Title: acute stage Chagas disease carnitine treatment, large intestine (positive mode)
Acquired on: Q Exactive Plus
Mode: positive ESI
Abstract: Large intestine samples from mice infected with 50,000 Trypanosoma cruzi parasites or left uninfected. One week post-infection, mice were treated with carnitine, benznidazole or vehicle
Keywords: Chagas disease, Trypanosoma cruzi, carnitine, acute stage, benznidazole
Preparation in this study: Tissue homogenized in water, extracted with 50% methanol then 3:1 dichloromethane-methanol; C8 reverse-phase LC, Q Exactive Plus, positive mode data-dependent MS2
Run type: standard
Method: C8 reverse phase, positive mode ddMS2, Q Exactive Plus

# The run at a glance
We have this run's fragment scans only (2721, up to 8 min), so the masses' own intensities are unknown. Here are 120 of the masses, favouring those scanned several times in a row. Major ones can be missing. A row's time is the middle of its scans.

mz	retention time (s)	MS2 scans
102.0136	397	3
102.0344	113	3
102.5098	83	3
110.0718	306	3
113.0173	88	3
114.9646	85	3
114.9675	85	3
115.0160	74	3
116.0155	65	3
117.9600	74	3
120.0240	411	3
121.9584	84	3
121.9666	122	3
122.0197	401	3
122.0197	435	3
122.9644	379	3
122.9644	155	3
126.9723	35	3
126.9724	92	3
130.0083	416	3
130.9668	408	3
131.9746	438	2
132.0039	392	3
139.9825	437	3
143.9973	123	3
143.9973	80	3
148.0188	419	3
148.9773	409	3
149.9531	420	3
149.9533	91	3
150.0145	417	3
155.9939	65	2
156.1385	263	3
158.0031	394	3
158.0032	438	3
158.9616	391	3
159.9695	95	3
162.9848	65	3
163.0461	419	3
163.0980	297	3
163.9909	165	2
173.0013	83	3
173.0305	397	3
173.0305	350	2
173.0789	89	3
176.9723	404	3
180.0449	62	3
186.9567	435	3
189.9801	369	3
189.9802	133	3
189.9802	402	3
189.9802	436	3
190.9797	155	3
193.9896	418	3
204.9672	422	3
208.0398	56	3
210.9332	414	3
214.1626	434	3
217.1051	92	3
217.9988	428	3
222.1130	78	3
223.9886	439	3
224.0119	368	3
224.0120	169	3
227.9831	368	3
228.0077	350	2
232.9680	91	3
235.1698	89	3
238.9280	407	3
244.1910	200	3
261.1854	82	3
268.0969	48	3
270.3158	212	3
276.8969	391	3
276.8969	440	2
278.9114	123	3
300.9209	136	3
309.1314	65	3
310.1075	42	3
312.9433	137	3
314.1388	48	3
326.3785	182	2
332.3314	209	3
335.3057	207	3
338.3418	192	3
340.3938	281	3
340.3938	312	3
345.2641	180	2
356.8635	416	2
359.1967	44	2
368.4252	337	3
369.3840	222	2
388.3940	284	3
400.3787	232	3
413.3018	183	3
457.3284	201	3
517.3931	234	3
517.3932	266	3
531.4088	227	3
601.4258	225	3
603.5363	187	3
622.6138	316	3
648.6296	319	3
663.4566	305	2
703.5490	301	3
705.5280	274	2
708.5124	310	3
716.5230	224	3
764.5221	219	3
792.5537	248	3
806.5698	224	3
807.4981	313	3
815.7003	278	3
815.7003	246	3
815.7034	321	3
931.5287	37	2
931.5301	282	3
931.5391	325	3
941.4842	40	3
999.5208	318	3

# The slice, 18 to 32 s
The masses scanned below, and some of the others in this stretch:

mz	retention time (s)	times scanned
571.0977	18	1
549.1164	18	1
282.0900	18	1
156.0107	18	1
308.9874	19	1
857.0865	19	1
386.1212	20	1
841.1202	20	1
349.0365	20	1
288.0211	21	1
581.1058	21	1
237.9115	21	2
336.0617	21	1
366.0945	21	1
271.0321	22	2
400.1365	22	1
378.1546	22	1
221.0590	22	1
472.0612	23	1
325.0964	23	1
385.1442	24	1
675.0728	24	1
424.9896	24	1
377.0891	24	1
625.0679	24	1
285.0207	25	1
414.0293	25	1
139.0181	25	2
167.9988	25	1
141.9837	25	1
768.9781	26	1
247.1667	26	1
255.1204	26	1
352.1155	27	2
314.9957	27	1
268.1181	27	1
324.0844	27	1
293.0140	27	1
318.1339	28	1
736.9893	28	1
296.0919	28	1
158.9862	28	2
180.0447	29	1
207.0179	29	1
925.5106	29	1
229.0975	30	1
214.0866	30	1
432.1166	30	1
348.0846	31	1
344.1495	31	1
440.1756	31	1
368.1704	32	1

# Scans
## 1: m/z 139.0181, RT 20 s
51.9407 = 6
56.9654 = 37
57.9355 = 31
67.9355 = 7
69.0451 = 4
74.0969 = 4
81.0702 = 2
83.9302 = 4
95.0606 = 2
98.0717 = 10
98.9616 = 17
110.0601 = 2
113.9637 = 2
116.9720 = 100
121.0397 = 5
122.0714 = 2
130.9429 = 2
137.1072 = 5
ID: Reads as inorganic or metal-containing ion.

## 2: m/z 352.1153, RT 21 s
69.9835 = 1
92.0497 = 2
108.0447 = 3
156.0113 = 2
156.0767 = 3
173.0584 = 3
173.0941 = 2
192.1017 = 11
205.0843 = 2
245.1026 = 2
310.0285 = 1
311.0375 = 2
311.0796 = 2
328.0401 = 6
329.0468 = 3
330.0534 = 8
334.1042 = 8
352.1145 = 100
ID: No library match. No confident formula. Neutral losses: H2O to 334.1042. By mass alone: 156.0767 C6H10N3O2+, 108.0447 C6H6NO+, 92.0497 C6H6N+.

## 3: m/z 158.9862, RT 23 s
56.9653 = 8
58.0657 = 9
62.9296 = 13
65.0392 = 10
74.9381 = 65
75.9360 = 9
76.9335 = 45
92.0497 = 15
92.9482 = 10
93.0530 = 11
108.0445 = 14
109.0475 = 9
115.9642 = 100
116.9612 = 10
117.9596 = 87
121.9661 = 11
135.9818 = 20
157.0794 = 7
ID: Reads as inorganic or metal-containing ion.

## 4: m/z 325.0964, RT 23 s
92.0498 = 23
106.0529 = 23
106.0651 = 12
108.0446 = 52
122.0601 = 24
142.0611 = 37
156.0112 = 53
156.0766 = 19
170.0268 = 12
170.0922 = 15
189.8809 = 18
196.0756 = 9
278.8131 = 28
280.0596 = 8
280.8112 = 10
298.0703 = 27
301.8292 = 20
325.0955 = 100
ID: Ion C13H17N4O4S+, likely [M+H]+ of C13H16N4O4S; structure open.
Peak formulas, by exact mass:
92.0498: C6H6N+
106.0529: C6H6N2+•
106.0651: C7H8N+
108.0446: C6H6NO+
122.0601: C7H8NO+
142.0611: C5H8N3O2+
156.0112: C6H6NO2S+
156.0766: C6H10N3O2+
170.0268: C7H8NO2S+
170.0922: C7H12N3O2+
325.0955: precursor

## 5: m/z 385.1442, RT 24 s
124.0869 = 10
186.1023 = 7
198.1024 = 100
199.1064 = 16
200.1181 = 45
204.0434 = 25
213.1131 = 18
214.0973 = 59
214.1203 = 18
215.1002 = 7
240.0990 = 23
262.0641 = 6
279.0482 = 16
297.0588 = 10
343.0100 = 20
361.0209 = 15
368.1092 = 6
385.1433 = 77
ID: Ion C18H21N6O2S+, likely [M+H]+ of C18H20N6O2S; structure open.

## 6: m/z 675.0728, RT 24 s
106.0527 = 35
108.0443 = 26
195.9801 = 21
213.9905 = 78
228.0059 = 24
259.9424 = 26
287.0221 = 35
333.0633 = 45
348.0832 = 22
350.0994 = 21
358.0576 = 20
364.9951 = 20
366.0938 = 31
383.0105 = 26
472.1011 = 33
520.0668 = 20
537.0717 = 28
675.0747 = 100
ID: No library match. No confident formula.

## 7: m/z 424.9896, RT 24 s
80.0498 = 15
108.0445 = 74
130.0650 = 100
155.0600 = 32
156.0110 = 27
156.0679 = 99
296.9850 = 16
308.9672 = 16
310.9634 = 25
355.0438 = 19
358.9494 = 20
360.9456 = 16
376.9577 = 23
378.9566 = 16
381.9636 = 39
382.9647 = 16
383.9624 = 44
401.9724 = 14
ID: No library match. No confident formula. By mass alone: 130.0650 C9H8N+, 108.0445 C6H6NO+, 80.0498 C5H6N+. Possible markers: 130.0650 (indole methylene).

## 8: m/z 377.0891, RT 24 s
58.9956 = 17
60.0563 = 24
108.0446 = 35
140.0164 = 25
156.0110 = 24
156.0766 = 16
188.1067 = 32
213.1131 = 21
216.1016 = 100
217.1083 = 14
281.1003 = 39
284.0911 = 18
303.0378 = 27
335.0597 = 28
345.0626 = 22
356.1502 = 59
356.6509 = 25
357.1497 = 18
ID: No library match. No confident formula. Neutral losses: CH4O to 345.0626. By mass alone: 156.0766 C6H10N3O2+, 108.0446 C6H6NO+.

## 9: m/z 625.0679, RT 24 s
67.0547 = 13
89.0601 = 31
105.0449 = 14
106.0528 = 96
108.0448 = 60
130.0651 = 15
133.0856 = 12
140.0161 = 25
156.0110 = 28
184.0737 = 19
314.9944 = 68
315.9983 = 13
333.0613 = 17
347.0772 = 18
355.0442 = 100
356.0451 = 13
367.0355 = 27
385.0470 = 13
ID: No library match. Tentative formulas, best first: C17H27N2O19P2+, score 0.72. Top candidate: [M+H]+ of C17H26N2O19P2. If C17H27N2O19P2+: fragments: 355.0442 C11H16O11P+, 347.0772 C9H21N2O8P2+, 184.0737 C5H15NO4P+, 133.0856 C6H13O3+, 130.0651 C9H8N+, 108.0448 C6H6NO+, 105.0449 C6H5N2+, 89.0601 C4H9O2+, 67.0547 C5H7+.

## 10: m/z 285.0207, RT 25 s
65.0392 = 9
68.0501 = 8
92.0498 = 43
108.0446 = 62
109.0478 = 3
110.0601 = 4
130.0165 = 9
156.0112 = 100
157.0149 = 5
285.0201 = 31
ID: Putatively Sulfachloropyridazine (C10H9ClN4O2S, [M+H]+): Nc1ccc(S(=O)(=O)Nc2ccc(Cl)nn2)cc1 Ambiguous: Sulfaclozine (Nc1ccc(S(=O)(=O)Nc2cncc(Cl)n2)cc1) fits too.
Peak formulas, by exact mass:
65.0392: C5H5+
68.0501: C4H6N+
92.0498: C6H6N+
108.0446: C6H6NO+
110.0601: C6H8NO+
130.0165: C4H5ClN3+
156.0112: C6H6NO2S+
285.0201: precursor

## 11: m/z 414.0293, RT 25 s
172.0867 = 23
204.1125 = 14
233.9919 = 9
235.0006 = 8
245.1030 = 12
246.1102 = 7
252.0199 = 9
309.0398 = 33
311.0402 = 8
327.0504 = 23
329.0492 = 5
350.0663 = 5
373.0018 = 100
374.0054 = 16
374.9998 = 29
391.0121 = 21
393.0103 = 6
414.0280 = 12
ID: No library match. Tentative formulas, best first: C14H17NNaO8S2+, score 0.17. By mass alone: 172.0867 C10H10N3+.

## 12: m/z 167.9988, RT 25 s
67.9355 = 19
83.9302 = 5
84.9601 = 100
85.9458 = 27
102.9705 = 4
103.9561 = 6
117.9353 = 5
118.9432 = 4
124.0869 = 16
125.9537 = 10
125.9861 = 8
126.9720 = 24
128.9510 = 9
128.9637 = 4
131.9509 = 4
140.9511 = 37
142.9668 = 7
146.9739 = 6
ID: Reads as inorganic or metal-containing ion.

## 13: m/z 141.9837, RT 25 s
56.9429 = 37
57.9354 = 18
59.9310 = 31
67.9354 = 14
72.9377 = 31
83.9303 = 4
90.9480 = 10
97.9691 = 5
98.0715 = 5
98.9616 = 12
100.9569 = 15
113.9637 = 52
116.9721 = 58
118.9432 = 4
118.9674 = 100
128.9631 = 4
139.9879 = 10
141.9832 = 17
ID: Reads as inorganic or metal-containing ion.

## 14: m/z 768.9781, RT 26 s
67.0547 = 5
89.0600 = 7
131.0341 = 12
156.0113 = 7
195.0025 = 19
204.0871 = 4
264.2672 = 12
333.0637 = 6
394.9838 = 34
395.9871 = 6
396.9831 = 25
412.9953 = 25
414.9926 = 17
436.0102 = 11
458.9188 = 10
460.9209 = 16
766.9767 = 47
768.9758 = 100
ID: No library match. No confident formula. By mass alone: 89.0600 C4H9O2+, 67.0547 C5H7+.

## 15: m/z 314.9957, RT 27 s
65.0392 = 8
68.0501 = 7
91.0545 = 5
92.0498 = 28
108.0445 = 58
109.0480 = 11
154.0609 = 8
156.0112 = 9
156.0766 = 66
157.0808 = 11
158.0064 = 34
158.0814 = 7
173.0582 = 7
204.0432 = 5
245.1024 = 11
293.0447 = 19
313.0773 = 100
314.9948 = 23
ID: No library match. No confident formula. By mass alone: 108.0445 C6H6NO+, 92.0498 C6H6N+, 91.0545 C7H7+, 68.0501 C4H6N+, 65.0392 C5H5+.

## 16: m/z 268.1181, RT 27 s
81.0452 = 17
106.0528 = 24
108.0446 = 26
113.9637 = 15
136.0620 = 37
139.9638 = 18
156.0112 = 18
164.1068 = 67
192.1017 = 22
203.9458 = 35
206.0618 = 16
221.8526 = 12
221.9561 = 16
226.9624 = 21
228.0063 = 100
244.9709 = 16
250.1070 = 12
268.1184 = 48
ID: Tentative composition C13H18NO5+. A better scan would help confirm this. Much of the strong signal is not assigned to this ion.

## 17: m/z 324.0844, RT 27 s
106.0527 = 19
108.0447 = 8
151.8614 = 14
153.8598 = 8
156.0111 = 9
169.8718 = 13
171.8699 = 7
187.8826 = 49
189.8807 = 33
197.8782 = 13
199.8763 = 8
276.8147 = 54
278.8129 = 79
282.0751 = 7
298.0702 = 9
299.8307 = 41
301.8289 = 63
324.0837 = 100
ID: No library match. No confident formula. By mass alone: 108.0447 C6H6NO+.

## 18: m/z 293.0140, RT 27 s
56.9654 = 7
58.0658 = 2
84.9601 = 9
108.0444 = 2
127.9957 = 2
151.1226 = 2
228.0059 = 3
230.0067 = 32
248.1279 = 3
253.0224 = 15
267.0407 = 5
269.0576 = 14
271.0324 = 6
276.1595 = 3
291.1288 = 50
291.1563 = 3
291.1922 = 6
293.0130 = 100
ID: Ion formula C9H10N4NaO2S2+; adduct and structure open. Another ion of the same compound would help confirm this.

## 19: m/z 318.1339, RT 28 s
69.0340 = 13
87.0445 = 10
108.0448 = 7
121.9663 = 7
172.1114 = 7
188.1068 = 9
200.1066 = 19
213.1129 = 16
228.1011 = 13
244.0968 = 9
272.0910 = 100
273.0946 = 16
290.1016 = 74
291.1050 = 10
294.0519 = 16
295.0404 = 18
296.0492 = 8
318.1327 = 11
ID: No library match. No confident formula. By mass alone: 108.0448 C6H6NO+, 87.0445 C4H7O2+, 69.0340 C4H5O+.

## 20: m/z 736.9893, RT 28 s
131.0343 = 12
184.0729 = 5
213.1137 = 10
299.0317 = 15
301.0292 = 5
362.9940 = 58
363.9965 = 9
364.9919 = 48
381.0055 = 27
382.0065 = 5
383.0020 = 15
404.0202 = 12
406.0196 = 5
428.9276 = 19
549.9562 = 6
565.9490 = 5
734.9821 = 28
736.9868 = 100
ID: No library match. No confident formula. By mass alone: 131.0343 C5H7O4+.

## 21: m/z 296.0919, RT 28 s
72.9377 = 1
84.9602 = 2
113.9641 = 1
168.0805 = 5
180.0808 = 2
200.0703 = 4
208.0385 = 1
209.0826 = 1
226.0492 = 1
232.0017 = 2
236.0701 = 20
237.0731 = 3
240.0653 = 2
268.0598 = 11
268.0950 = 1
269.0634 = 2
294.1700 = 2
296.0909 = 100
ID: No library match. No confident formula. Neutral losses: C2H4 to 268.0598, C2H4O2 to 236.0701.

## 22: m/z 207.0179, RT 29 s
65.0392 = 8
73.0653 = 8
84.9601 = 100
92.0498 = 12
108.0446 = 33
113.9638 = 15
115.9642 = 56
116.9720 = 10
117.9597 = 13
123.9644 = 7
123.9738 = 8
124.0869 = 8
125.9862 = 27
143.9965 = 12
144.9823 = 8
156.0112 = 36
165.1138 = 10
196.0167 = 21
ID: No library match. No confident formula.

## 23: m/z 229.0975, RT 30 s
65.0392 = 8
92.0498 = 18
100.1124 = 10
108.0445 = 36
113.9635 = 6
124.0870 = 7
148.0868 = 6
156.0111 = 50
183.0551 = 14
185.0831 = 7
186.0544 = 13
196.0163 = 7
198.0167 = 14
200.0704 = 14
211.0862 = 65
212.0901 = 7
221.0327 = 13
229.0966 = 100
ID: Tentative composition C13H13N2O2+.
Peak formulas, by exact mass:
65.0392: C5H5+
92.0498: C6H6N+
108.0445: C6H6NO+
183.0551: C11H7N2O+ (C2H6O lost)
185.0831: C12H11NO+•
186.0544: C11H8NO2+ (C2H5N lost)
200.0704: C12H10NO2+ (CH3N lost)
211.0862: C13H11N2O+ (H2O lost)
229.0966: precursor

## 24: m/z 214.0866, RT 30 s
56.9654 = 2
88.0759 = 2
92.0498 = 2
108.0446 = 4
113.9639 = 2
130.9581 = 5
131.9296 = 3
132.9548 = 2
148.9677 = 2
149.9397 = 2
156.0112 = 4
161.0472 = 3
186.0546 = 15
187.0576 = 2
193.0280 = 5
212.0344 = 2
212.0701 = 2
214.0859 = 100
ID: Tentative composition C13H12NO2+.

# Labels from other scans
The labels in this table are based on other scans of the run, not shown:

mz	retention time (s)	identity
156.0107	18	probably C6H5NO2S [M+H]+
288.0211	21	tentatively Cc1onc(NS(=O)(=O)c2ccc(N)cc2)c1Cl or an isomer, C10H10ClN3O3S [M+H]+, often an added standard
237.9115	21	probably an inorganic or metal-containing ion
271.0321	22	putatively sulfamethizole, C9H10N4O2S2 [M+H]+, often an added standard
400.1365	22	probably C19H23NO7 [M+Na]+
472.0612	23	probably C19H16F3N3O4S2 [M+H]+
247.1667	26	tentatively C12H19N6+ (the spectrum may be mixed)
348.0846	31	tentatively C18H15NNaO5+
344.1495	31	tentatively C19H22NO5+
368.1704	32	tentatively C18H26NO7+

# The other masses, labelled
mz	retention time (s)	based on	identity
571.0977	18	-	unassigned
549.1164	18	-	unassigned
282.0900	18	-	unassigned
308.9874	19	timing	probably [M+K]+ of the molecule that gives 271.0321 (putatively sulfamethizole), often an added standard
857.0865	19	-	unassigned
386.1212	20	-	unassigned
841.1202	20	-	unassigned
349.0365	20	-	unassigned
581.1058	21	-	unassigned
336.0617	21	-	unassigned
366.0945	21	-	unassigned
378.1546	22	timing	probably [M+H]+ of the molecule that gives 400.1365 (C19H23NO7)
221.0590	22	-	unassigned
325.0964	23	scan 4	probably C13H16N4O4S [M+H]+
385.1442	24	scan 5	probably C18H20N6O2S [M+H]+
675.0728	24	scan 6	unassigned
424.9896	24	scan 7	unassigned
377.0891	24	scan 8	unassigned
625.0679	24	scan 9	unassigned
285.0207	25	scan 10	putatively Sulfachloropyridazine or an isomer, C10H9ClN4O2S [M+H]+, often an added standard
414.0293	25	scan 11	unassigned
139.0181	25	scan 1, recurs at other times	probably an inorganic or metal-containing ion (perhaps background, or a peak's tail)
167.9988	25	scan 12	probably an inorganic or metal-containing ion
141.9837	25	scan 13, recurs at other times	probably an inorganic or metal-containing ion (perhaps background, or a peak's tail)
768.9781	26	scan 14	unassigned
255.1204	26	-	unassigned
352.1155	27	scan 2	unassigned
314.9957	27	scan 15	unassigned
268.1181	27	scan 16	tentatively C13H18NO5+ (the spectrum may be mixed)
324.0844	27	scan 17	unassigned
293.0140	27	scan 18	probably C9H10N4NaO2S2+
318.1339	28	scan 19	unassigned
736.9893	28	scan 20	unassigned
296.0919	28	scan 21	unassigned
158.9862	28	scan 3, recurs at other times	probably an inorganic or metal-containing ion (perhaps background, or a peak's tail)
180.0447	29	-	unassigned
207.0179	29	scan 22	unassigned
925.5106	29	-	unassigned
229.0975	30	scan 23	tentatively C13H13N2O2+
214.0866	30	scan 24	tentatively C13H12NO2+
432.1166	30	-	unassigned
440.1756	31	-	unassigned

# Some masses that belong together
- At 22 s, 2 masses probably come from one molecule, putatively sulfamethizole (C9H10N4O2S2), often an added standard: 271.0321 [M+H]+ and 308.9874 [M+K]+.
- At 22 s, 2 masses probably come from one molecule, C19H23NO7: 400.1365 [M+Na]+ and 378.1546 [M+H]+.